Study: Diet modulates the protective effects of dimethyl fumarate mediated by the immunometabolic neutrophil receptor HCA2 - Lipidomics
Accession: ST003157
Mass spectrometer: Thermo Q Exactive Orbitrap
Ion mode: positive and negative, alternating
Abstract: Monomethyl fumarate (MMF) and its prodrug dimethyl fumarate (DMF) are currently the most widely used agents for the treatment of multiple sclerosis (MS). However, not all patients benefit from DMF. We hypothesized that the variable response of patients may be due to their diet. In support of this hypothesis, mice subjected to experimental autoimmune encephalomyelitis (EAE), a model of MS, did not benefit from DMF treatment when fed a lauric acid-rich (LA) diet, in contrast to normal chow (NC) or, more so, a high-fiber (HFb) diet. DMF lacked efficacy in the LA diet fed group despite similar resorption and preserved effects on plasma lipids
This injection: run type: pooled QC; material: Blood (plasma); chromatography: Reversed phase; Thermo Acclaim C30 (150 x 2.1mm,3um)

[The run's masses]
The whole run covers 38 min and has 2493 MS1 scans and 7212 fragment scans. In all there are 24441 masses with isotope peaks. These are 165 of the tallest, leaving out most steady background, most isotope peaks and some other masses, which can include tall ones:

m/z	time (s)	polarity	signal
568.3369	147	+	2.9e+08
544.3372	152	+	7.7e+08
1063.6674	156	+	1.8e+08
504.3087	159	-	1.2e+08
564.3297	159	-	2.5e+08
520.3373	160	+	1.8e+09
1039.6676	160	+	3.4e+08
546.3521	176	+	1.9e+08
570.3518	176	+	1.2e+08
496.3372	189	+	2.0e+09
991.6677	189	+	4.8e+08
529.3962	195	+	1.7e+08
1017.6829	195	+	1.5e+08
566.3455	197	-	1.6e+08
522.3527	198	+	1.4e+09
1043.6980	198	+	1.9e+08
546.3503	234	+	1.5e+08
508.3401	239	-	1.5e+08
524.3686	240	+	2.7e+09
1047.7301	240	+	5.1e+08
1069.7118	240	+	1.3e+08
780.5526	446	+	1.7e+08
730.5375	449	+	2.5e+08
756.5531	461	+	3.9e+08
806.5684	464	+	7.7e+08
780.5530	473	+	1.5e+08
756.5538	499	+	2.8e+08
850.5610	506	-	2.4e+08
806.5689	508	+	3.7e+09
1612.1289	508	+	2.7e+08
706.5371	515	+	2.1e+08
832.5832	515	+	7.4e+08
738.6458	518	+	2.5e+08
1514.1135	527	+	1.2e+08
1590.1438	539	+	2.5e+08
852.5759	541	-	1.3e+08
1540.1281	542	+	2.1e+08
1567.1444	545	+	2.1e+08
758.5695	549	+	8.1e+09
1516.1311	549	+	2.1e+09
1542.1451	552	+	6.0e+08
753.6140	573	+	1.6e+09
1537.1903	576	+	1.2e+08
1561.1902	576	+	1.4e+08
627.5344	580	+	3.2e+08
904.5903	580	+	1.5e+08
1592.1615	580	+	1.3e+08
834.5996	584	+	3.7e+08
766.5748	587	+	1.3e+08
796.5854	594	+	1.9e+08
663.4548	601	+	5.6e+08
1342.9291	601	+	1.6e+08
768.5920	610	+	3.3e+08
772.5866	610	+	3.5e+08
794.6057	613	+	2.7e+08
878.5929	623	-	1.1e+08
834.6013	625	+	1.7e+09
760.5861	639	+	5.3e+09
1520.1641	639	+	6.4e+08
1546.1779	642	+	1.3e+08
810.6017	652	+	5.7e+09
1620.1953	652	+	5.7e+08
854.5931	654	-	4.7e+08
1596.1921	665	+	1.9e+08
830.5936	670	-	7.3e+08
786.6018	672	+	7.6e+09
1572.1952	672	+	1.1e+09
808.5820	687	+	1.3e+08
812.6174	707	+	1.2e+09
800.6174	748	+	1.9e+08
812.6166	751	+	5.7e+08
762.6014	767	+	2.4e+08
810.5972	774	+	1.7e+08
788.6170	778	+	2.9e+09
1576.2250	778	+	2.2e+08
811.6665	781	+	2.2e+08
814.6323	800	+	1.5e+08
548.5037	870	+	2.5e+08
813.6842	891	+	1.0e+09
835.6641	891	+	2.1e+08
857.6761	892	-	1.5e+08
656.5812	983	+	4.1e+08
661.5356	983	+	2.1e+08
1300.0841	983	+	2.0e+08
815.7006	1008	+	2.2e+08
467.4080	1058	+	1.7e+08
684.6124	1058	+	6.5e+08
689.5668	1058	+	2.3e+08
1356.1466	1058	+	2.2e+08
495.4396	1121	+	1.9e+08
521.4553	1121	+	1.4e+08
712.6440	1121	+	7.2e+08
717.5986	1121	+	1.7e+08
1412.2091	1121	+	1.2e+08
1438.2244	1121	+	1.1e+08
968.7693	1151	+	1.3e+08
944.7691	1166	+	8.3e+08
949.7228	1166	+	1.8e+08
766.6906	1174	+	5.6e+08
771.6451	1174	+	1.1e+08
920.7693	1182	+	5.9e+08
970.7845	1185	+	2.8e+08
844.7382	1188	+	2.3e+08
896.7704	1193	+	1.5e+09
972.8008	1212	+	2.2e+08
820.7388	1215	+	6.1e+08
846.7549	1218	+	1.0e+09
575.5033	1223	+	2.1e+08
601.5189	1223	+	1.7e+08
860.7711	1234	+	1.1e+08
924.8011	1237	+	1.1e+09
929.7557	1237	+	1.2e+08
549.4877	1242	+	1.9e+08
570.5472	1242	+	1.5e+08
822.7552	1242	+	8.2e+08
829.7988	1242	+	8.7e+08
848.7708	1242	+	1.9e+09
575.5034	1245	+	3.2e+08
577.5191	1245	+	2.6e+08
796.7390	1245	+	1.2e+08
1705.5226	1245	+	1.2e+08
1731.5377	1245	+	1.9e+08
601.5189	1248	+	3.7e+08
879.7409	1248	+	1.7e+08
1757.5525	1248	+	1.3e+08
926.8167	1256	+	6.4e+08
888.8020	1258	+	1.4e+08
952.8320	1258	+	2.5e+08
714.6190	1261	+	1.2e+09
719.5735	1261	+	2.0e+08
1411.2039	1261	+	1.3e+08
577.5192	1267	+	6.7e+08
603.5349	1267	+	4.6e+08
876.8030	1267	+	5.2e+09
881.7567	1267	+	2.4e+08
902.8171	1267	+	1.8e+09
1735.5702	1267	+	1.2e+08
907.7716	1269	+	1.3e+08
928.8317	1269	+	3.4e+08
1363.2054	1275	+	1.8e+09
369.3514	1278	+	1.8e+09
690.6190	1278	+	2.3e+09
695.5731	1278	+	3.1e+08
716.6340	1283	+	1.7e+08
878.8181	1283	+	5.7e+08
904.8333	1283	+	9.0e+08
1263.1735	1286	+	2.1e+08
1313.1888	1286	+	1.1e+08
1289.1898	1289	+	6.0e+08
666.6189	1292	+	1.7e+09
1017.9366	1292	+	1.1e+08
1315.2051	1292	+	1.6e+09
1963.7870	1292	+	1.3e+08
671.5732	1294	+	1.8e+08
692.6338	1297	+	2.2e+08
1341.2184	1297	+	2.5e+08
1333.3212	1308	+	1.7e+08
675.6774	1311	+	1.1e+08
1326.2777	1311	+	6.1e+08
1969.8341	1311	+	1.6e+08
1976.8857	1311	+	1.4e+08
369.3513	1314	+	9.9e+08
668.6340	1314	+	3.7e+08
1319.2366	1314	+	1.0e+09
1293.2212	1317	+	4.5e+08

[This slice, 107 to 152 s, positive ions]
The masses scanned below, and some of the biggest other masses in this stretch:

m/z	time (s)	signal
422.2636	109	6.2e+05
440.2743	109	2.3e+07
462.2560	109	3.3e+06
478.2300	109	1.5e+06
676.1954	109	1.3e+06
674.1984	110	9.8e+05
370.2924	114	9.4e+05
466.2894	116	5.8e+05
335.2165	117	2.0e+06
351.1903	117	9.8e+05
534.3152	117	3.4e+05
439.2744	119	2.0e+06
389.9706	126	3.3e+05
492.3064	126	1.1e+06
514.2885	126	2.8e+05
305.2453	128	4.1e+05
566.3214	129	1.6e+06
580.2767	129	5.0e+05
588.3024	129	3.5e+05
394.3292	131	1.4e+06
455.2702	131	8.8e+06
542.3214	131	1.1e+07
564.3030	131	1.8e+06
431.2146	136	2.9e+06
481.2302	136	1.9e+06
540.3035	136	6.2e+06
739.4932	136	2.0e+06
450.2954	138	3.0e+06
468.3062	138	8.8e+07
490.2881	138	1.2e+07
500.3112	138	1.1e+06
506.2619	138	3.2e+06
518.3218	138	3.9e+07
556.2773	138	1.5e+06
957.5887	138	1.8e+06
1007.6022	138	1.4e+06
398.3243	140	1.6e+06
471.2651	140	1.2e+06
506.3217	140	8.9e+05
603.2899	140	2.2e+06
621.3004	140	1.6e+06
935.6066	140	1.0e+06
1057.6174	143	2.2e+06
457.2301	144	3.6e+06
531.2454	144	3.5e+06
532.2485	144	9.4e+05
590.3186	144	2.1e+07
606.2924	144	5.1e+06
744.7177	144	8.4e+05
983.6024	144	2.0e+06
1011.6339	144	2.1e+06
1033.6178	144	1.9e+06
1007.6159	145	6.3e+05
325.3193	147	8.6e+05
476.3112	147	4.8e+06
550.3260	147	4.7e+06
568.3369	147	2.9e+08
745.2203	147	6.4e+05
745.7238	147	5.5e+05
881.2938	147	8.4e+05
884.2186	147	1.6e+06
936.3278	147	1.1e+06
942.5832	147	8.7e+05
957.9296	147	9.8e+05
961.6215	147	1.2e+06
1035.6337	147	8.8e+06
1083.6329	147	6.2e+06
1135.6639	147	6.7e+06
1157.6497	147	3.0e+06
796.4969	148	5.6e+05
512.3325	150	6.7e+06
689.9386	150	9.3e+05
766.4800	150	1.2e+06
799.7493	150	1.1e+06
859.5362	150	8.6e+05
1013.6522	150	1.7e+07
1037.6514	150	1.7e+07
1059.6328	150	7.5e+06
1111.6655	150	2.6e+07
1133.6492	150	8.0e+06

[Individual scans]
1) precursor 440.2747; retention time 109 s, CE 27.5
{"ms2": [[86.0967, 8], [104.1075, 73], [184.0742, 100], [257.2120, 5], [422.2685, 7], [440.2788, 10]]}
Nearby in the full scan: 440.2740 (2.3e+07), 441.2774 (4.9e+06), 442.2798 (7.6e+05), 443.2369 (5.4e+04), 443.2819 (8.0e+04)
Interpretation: Level 3: LPC 12:0 | C20H42NO7P | [M+H]+.
Annotated peaks:
  86.0967: C5H12N+
  104.1075: C5H14NO+
  184.0742: C5H15NO4P+
  257.2120: C15H29O3+
  422.2685: C20H41NO6P+ loss of H2O
  440.2788: C20H43NO7P+ precursor

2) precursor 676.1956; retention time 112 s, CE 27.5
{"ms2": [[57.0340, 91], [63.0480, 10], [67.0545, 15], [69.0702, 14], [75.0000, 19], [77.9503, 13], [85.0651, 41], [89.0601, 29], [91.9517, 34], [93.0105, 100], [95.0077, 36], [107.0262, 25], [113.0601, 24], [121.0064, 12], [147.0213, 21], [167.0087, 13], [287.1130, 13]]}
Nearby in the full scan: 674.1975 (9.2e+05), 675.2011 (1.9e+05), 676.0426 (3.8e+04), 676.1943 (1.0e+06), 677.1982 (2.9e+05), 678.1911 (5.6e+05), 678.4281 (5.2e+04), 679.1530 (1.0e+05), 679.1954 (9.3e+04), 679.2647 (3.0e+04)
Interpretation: Small ions: 89.0601 C4H9O2+, 69.0702 C5H9+, 67.0545 C5H7+, 57.0340 C3H5O+.

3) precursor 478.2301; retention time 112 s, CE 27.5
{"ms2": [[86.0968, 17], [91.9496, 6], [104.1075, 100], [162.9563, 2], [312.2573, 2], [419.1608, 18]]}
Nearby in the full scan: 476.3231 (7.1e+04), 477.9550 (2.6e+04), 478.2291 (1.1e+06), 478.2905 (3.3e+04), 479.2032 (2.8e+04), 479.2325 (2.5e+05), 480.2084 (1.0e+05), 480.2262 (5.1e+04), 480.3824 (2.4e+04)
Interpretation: Elutes with scan 1, and the two masses fit one molecule, C20H42NO7P, as [M+H]+ there and [M+K]+ here. Going by this scan only: Small ions: 104.1075 C5H14NO+, 86.0968 C5H12N+.

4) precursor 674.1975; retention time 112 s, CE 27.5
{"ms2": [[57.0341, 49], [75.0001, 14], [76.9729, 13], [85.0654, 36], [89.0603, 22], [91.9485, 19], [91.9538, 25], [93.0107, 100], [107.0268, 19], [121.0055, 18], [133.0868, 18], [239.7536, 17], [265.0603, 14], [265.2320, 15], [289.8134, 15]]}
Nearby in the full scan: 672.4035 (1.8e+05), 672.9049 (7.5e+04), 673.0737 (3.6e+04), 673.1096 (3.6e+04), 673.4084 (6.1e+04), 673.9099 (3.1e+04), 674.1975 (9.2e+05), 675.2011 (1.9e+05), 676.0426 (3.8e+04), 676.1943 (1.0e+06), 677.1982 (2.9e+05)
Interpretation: Small ions: 133.0868 C6H13O3+, 89.0603 C4H9O2+, 57.0341 C3H5O+.

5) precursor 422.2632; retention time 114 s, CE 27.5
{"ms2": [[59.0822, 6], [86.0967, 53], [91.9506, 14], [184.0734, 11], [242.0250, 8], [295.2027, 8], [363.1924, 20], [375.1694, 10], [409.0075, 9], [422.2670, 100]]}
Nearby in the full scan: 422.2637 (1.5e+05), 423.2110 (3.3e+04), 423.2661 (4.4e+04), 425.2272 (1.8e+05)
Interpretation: Precursor loses C3H9N to 363.1924. Small ions: 86.0967 C5H12N+.

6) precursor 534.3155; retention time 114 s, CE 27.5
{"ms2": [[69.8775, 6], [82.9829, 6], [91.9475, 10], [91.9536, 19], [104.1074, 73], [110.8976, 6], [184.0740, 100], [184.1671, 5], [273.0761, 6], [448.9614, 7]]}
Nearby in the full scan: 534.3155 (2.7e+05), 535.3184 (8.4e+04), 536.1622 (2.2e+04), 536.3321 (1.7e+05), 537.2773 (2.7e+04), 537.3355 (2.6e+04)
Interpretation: Probably PC 18:2, C26H48NO8P, as [M+H]+. This scan alone may not settle the call.
Annotated peaks:
  104.1074: C5H14NO+
  184.0740: C5H15NO4P+

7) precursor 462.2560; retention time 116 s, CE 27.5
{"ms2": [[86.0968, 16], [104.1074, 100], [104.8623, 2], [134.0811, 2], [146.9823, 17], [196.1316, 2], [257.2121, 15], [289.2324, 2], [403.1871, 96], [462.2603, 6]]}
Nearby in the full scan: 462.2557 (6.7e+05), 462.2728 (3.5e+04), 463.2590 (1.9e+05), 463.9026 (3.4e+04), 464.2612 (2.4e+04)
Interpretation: Elutes with scan 1, and together they fit one molecule, C20H42NO7P, as [M+H]+ there and [M+Na]+ here. Probably LPC 12:0, C20H42NO7P, as [M+Na]+.
Annotated peaks:
  86.0968: C5H12N+
  104.1074: C5H14NO+
  146.9823: C2H5NaO4P+
  257.2121: C15H29O3+
  403.1871: C17H33NaO7P+ loss of C3H9N
  462.2603: C20H42NNaO7P+ precursor

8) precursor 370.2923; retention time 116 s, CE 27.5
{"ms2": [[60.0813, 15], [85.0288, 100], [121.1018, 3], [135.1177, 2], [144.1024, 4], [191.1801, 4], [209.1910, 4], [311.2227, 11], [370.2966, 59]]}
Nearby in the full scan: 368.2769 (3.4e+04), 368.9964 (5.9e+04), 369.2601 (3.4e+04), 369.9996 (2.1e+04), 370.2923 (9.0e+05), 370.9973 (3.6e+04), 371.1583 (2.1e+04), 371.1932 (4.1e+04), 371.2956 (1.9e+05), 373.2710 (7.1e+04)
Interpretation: Likely formula C21H40NO4 ([M]+, ion C21H40NO4+).
Annotated peaks:
  60.0813: C3H10N+
  85.0288: C4H5O2+
  191.1801: C14H23+
  311.2227: C18H31O4+ loss of C3H9N
  370.2966: C21H40NO4+ precursor

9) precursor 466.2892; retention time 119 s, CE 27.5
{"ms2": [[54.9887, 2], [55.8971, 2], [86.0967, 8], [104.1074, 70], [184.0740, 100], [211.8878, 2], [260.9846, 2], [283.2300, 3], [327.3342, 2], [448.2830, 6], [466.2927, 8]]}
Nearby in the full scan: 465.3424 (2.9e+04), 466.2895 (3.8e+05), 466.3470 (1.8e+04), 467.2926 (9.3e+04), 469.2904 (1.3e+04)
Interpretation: Likely formula C22H44NO7P ([M+H]+, ion C22H45NO7P+). Likely class: Glycerophospholipids.
Annotated peaks:
  86.0967: C5H12N+
  104.1074: C5H14NO+
  184.0740: C5H15NO4P+
  448.2830: C22H43NO6P+ loss of H2O
  466.2927: C22H45NO7P+ precursor

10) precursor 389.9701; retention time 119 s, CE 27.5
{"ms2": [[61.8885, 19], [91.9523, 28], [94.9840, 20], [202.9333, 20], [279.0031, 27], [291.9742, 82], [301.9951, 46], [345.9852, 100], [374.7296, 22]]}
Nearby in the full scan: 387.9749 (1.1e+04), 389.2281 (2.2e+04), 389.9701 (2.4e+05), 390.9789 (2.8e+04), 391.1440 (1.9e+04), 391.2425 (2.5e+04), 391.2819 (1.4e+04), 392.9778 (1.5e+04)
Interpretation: Likely inorganic or metal-containing ion.

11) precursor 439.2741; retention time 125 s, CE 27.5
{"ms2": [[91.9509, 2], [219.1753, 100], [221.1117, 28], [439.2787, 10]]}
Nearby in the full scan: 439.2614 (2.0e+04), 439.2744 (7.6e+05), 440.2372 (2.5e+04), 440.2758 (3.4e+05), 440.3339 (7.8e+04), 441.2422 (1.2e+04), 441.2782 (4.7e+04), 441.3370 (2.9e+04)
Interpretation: Tentative formulas, best first: C22H39N4O3S+ 0.24.

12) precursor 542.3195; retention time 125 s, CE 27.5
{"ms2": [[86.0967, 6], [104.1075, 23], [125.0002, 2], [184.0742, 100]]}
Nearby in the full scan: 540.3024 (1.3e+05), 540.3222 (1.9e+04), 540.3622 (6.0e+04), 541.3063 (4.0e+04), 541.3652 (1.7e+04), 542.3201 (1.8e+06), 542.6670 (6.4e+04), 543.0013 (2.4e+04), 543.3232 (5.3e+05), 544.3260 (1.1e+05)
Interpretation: Probably LPC 20:5, C28H48NO7P, as [M+H]+.
Annotated peaks:
  86.0967: C5H12N+
  104.1075: C5H14NO+
  184.0742: C5H15NO4P+

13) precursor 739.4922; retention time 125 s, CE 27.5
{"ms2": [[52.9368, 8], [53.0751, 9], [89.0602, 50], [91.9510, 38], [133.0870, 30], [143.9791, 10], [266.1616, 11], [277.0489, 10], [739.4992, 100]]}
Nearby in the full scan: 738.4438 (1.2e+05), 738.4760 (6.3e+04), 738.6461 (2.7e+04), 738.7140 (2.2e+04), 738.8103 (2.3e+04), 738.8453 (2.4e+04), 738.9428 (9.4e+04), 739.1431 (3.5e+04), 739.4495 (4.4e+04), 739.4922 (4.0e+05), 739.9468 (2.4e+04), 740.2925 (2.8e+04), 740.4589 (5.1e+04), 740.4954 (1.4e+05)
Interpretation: Small ions: 133.0870 C6H13O3+, 89.0602 C4H9O2+.

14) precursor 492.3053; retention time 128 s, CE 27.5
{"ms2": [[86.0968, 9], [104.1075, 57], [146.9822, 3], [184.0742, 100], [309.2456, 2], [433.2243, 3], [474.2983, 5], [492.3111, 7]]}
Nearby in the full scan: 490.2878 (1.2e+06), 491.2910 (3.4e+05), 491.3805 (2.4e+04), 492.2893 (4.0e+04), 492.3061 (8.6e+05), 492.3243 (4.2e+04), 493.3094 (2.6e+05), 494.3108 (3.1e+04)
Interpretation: Tentatively the lipid LPC 16:2 (C24H46NO7P, [M+H]+).
Annotated peaks:
  86.0968: C5H12N+
  104.1075: C5H14NO+
  184.0742: C5H15NO4P+
  474.2983: C24H45NO6P+ loss of H2O
  492.3111: C24H47NO7P+ precursor

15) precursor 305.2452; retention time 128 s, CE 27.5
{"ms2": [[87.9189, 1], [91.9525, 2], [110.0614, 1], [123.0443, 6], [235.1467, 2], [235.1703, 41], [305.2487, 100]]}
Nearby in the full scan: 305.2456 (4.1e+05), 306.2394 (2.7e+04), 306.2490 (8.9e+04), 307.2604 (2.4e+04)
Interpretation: Tentative composition C20H33O2+.
Annotated peaks:
  123.0443: C7H7O2+
  235.1703: C15H23O2+ loss of C5H10
  305.2487: C20H33O2+ precursor

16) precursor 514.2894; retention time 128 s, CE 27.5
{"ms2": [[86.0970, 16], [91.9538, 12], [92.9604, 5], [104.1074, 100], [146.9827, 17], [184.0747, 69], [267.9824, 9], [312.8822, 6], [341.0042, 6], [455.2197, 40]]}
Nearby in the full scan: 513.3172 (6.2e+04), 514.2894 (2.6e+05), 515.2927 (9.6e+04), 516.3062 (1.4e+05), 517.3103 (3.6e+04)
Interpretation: Comes out with scan 14, and the two masses fit one molecule, C24H46NO7P, as [M+H]+ there and [M+Na]+ here. Tentatively the lipid LPC 16:2 (C24H46NO7P, [M+Na]+).
Annotated peaks:
  86.0970: C5H12N+
  104.1074: C5H14NO+
  146.9827: C2H5NaO4P+
  455.2197: C21H37NaO7P+ loss of C3H9N

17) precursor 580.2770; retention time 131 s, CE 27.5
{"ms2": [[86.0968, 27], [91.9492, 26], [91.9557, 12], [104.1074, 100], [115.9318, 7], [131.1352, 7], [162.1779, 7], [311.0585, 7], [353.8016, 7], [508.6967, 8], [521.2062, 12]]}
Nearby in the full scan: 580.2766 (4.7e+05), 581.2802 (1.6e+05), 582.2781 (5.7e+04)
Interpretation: Appears at about the same time as scan 12, and the two masses fit one molecule, C28H48NO7P, as [M+H]+ there and [M+K]+ here. Tentatively the lipid LPC 20:5 (C28H48NO7P, [M+K]+). This ion alone may not settle the call.
Annotated peaks:
  86.0968: C5H12N+
  104.1074: C5H14NO+
  521.2062: C25H39KO7P+ loss of C3H9N

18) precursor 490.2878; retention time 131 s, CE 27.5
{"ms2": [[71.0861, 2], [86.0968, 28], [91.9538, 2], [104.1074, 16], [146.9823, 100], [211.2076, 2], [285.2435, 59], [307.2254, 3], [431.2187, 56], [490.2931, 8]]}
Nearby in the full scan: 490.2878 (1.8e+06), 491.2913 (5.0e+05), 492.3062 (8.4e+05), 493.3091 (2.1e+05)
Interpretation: Tentatively the lipid LPC 14:0 (C22H46NO7P, [M+Na]+).
Annotated peaks:
  86.0968: C5H12N+
  104.1074: C5H14NO+
  146.9823: C2H5NaO4P+
  285.2435: C17H33O3+
  431.2187: C19H37NaO7P+ loss of C3H9N
  490.2931: C22H46NNaO7P+ precursor

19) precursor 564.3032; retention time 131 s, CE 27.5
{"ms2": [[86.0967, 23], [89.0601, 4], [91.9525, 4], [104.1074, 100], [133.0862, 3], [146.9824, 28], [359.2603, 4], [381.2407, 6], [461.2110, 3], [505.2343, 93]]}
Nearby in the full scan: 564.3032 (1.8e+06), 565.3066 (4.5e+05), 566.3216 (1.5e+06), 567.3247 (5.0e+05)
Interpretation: Comes out with scan 12, and together they fit one molecule, C28H48NO7P, as [M+H]+ there and [M+Na]+ here. Tentatively the lipid LPC 20:5 (C28H48NO7P, [M+Na]+).
Annotated peaks:
  86.0967: C5H12N+
  104.1074: C5H14NO+
  146.9824: C2H5NaO4P+
  359.2603: C23H35O3+
  505.2343: C25H39NaO7P+ loss of C3H9N

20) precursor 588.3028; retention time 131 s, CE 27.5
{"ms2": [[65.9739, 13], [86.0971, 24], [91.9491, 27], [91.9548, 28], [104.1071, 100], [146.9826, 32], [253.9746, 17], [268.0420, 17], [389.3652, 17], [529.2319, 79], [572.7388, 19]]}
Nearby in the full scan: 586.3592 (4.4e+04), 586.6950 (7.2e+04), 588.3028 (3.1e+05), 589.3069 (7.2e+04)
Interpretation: Tentatively the lipid LPC 22:7 (C30H48NO7P, [M+Na]+).
Annotated peaks:
  86.0971: C5H12N+
  104.1071: C5H14NO+
  146.9826: C2H5NaO4P+
  529.2319: C27H39NaO7P+ loss of C3H9N

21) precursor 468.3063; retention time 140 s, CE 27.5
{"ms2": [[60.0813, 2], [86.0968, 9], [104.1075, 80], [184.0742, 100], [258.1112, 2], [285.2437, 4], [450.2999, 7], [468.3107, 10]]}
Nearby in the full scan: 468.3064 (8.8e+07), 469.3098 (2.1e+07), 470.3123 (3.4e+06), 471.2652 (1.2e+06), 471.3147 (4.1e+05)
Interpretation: Appears at about the same time as scan 18, and together they fit one molecule, C22H46NO7P, as [M+Na]+ there and [M+H]+ here. Lipid: LPC 14:0 (C22H46NO7P, [M+H]+). Branching and the place of the chain on the backbone are not determined.
Annotated peaks:
  86.0968: C5H12N+
  104.1075: C5H14NO+
  184.0742: C5H15NO4P+
  450.2999: C22H45NO6P+ loss of H2O
  468.3107: C22H47NO7P+ precursor

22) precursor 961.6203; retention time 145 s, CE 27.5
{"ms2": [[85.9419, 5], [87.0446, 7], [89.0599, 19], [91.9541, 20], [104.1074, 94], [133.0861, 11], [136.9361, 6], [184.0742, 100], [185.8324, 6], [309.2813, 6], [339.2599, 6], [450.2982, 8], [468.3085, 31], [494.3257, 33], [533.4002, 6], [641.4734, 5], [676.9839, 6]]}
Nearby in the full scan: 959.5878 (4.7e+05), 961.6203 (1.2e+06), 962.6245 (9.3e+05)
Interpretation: Small ions: 104.1074 C5H14NO+, 89.0599 C4H9O2+, 87.0446 C4H7O2+.

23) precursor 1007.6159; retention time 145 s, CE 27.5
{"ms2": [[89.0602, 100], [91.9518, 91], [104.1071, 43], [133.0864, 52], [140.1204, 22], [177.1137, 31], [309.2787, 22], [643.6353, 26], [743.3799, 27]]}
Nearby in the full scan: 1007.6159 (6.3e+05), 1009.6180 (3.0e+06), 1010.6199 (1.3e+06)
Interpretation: Small ions: 104.1071 C5H14NO+, 89.0602 C4H9O2+.

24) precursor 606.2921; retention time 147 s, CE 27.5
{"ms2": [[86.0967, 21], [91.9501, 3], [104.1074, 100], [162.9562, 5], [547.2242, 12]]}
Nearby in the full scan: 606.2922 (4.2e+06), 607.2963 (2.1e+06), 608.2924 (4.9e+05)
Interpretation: Tentatively the lipid LPC 22:6 (C30H50NO7P, [M+K]+). This ion alone may not settle the call.
Annotated peaks:
  86.0967: C5H12N+
  104.1074: C5H14NO+
  162.9562: C2H5KO4P+
  547.2242: C27H41KO7P+ loss of C3H9N

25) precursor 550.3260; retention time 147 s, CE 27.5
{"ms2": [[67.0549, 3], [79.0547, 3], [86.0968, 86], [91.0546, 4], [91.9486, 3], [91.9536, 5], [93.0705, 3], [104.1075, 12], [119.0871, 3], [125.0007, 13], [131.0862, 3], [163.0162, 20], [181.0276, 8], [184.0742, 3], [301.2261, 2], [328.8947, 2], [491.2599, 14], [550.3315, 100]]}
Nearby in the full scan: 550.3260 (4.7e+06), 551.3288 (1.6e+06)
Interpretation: Tentative composition C30H49NO6P+.
Annotated peaks:
  86.0968: C5H12N+
  91.0546: C7H7+
  104.1075: C5H14NO+
  125.0007: C2H6O4P+
  163.0162: C5H8O4P+
  181.0276: C5H10O5P+
  491.2599: C27H40O6P+ loss of C3H9N
  550.3315: C30H49NO6P+ precursor
Structure candidates for C30H49NO6P [M]+, most likely first:
  CCC=CCC=CCC=CCC=CCC=CCC=CCCC(=O)OCC1COP(=O)(OCC[N+](C)(C)C)O1 (in silico) 9%
  something else 91%

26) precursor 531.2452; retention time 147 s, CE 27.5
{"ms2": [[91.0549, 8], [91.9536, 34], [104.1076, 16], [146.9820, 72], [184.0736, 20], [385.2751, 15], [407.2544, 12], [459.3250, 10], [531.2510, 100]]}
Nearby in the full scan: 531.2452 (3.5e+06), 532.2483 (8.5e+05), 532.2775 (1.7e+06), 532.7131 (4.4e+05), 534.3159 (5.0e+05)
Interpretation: Small ions: 104.1076 C5H14NO+, 91.0549 C7H7+.

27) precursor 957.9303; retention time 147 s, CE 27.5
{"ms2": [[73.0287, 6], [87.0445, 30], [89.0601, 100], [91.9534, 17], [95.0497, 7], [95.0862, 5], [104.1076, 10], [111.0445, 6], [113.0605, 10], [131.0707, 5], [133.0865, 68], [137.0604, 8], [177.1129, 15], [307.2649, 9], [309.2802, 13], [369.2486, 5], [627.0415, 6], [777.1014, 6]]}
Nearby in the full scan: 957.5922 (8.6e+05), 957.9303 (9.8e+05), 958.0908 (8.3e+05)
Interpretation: Small ions: 113.0605 C6H9O2+, 104.1076 C5H14NO+, 95.0862 C7H11+, 89.0601 C4H9O2+, 87.0445 C4H7O2+, 73.0287 C3H5O2+. The spectrum may be mixed.

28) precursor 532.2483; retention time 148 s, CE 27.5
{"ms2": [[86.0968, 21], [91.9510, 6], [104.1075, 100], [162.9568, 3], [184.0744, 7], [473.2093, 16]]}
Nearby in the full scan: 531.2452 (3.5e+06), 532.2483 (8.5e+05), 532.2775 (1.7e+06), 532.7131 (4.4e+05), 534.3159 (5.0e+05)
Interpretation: Small ions: 104.1075 C5H14NO+, 86.0968 C5H12N+. The spectrum may be mixed.

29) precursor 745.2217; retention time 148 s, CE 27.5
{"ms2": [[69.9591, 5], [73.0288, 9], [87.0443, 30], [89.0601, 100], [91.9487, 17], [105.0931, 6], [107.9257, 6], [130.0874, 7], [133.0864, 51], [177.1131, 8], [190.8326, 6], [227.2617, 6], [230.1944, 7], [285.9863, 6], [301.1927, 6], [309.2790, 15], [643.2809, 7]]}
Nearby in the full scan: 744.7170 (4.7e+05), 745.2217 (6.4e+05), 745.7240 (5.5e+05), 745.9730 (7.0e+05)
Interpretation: Small ions: 130.0874 C6H12NO2+, 89.0601 C4H9O2+, 87.0443 C4H7O2+, 73.0288 C3H5O2+.

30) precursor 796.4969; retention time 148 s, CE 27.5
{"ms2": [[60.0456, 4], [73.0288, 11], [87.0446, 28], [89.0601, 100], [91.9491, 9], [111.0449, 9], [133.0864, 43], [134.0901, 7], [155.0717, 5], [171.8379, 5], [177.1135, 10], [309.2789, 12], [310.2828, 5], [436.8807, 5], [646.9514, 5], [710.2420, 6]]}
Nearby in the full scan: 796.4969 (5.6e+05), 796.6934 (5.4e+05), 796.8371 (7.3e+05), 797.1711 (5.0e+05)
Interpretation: Small ions: 155.0717 C8H11O3+, 111.0449 C6H7O2+, 89.0601 C4H9O2+, 87.0446 C4H7O2+, 73.0288 C3H5O2+. The spectrum may be mixed.

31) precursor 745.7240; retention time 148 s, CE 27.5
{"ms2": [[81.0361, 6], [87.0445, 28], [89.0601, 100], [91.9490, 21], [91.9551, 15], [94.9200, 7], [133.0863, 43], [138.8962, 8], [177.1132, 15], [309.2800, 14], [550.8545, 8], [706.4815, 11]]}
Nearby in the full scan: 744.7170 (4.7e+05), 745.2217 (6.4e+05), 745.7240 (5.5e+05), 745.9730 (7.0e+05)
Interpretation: Small ions: 89.0601 C4H9O2+, 87.0445 C4H7O2+. The spectrum may be mixed.

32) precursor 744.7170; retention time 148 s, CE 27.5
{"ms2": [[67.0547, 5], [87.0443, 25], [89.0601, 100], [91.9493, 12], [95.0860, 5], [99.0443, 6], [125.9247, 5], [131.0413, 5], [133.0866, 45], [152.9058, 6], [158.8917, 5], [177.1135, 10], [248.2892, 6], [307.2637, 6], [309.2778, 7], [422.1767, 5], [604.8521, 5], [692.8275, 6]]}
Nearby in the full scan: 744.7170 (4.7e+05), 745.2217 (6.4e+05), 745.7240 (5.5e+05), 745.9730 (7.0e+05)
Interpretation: Small ions: 89.0601 C4H9O2+, 87.0443 C4H7O2+, 67.0547 C5H7+.

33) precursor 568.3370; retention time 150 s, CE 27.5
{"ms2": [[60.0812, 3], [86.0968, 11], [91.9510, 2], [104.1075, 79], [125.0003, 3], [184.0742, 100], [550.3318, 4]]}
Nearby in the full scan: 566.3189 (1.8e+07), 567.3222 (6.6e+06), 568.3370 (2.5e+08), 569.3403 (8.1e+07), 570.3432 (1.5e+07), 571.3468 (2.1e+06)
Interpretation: Appears at about the same time as scan 24, and the two masses fit one molecule, C30H50NO7P, as [M+K]+ there and [M+H]+ here. Fragments are those of a lysophosphatidylcholine. Mass fits LPC 22:6, C30H50NO7P, as [M+H]+. Double-bond position and branching are not determined.
Annotated peaks:
  86.0968: C5H12N+
  104.1075: C5H14NO+
  184.0742: C5H15NO4P+
  550.3318: C30H49NO6P+ loss of H2O

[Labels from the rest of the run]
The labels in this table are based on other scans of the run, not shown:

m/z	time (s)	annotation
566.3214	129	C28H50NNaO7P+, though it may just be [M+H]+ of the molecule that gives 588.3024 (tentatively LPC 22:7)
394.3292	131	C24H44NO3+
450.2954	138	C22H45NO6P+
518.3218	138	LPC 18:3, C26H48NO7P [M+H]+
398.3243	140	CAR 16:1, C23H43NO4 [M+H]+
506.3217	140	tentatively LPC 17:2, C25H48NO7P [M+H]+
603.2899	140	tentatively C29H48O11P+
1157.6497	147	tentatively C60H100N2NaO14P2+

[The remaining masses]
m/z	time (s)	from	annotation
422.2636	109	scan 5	unassigned
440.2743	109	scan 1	LPC 12:0, C20H42NO7P [M+H]+
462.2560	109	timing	probably [M+Na]+ of the molecule that gives 440.2743 (LPC 12:0)
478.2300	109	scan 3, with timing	probably [M+K]+ of the molecule that gives 440.2743 (LPC 12:0)
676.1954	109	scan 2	unassigned
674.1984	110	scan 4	unassigned
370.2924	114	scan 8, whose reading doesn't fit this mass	unassigned
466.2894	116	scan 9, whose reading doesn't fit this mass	unassigned
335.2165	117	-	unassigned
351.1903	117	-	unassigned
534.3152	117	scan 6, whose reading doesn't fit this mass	unassigned
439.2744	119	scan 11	unassigned
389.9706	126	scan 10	probably an inorganic or metal-containing ion
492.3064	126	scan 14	tentatively LPC 16:2, C24H46NO7P [M+H]+
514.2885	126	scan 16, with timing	probably [M+Na]+ of the molecule that gives 492.3064 (tentatively LPC 16:2)
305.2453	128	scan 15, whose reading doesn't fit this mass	unassigned
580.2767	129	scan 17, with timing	probably [M+K]+ of the molecule that gives 542.3214 (likely LPC 20:5)
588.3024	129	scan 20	tentatively LPC 22:7, C30H48NO7P [M+Na]+
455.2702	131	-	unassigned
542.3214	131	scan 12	likely LPC 20:5, C28H48NO7P [M+H]+
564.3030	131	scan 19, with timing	probably [M+Na]+ of the molecule that gives 542.3214 (likely LPC 20:5)
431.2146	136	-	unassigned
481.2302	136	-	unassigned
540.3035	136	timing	probably [M+Na]+ of the molecule that gives 518.3218 (LPC 18:3)
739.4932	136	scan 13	unassigned
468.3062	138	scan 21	LPC 14:0, C22H46NO7P [M+H]+
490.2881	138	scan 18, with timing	probably [M+Na]+ of the molecule that gives 468.3062 (LPC 14:0)
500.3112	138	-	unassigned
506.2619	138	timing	probably [M+K]+ of the molecule that gives 468.3062 (LPC 14:0)
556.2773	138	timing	probably [M+K]+ of the molecule that gives 518.3218 (LPC 18:3)
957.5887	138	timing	probably [2M+Na]+ of the molecule that gives 468.3062 (LPC 14:0)
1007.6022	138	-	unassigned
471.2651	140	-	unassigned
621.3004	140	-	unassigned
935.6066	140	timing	probably [2M+H]+ of the molecule that gives 468.3062 (LPC 14:0)
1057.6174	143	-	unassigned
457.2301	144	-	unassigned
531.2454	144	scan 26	unassigned
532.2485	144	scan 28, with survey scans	probably an isotope peak of 531.2454
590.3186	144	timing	probably [M+Na]+ of the molecule that gives 568.3369 (LPC 22:6)
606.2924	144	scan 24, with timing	probably [M+K]+ of the molecule that gives 568.3369 (LPC 22:6)
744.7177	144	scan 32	unassigned
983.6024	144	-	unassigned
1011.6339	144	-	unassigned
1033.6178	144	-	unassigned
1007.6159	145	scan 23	unassigned
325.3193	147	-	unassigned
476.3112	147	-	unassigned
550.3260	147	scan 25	tentatively C30H49NO6P+
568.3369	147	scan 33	LPC 22:6, C30H50NO7P [M+H]+
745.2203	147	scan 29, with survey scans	probably an isotope peak of 744.7177
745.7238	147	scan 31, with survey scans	probably an isotope peak of 744.7177
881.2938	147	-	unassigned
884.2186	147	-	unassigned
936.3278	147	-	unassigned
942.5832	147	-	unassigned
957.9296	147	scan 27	unassigned
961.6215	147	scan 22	unassigned
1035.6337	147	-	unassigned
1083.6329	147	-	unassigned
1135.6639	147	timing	probably [2M+H]+ of the molecule that gives 568.3369 (LPC 22:6)
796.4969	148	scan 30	unassigned
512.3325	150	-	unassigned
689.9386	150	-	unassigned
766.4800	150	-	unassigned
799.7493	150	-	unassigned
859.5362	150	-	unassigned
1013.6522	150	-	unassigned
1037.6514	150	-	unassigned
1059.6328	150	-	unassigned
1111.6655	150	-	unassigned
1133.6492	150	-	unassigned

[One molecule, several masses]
- At 109 s, 3 masses probably come from one molecule, LPC 12:0 (C20H42NO7P): 440.2743 [M+H]+, 462.2560 [M+Na]+ and 478.2300 [M+K]+.
- At 126 s, 2 masses probably come from one molecule, tentatively LPC 16:2 (C24H46NO7P): 492.3064 [M+H]+ and 514.2885 [M+Na]+.
- At 131 s, 3 masses probably come from one molecule, likely LPC 20:5 (C28H48NO7P): 542.3214 [M+H]+, 564.3030 [M+Na]+ and 580.2767 [M+K]+.
- At 138 s, 5 masses probably come from one molecule, LPC 14:0 (C22H46NO7P): 468.3062 [M+H]+, 490.2881 [M+Na]+, 506.2619 [M+K]+, 935.6066 [2M+H]+ and 957.5887 [2M+Na]+.
- At 138 s, 3 masses probably come from one molecule, LPC 18:3 (C26H48NO7P): 518.3218 [M+H]+, 540.3035 [M+Na]+ and 556.2773 [M+K]+.
- At 147 s, 4 masses probably come from one molecule, LPC 22:6 (C30H50NO7P): 568.3369 [M+H]+, 590.3186 [M+Na]+, 606.2924 [M+K]+ and 1135.6639 [2M+H]+.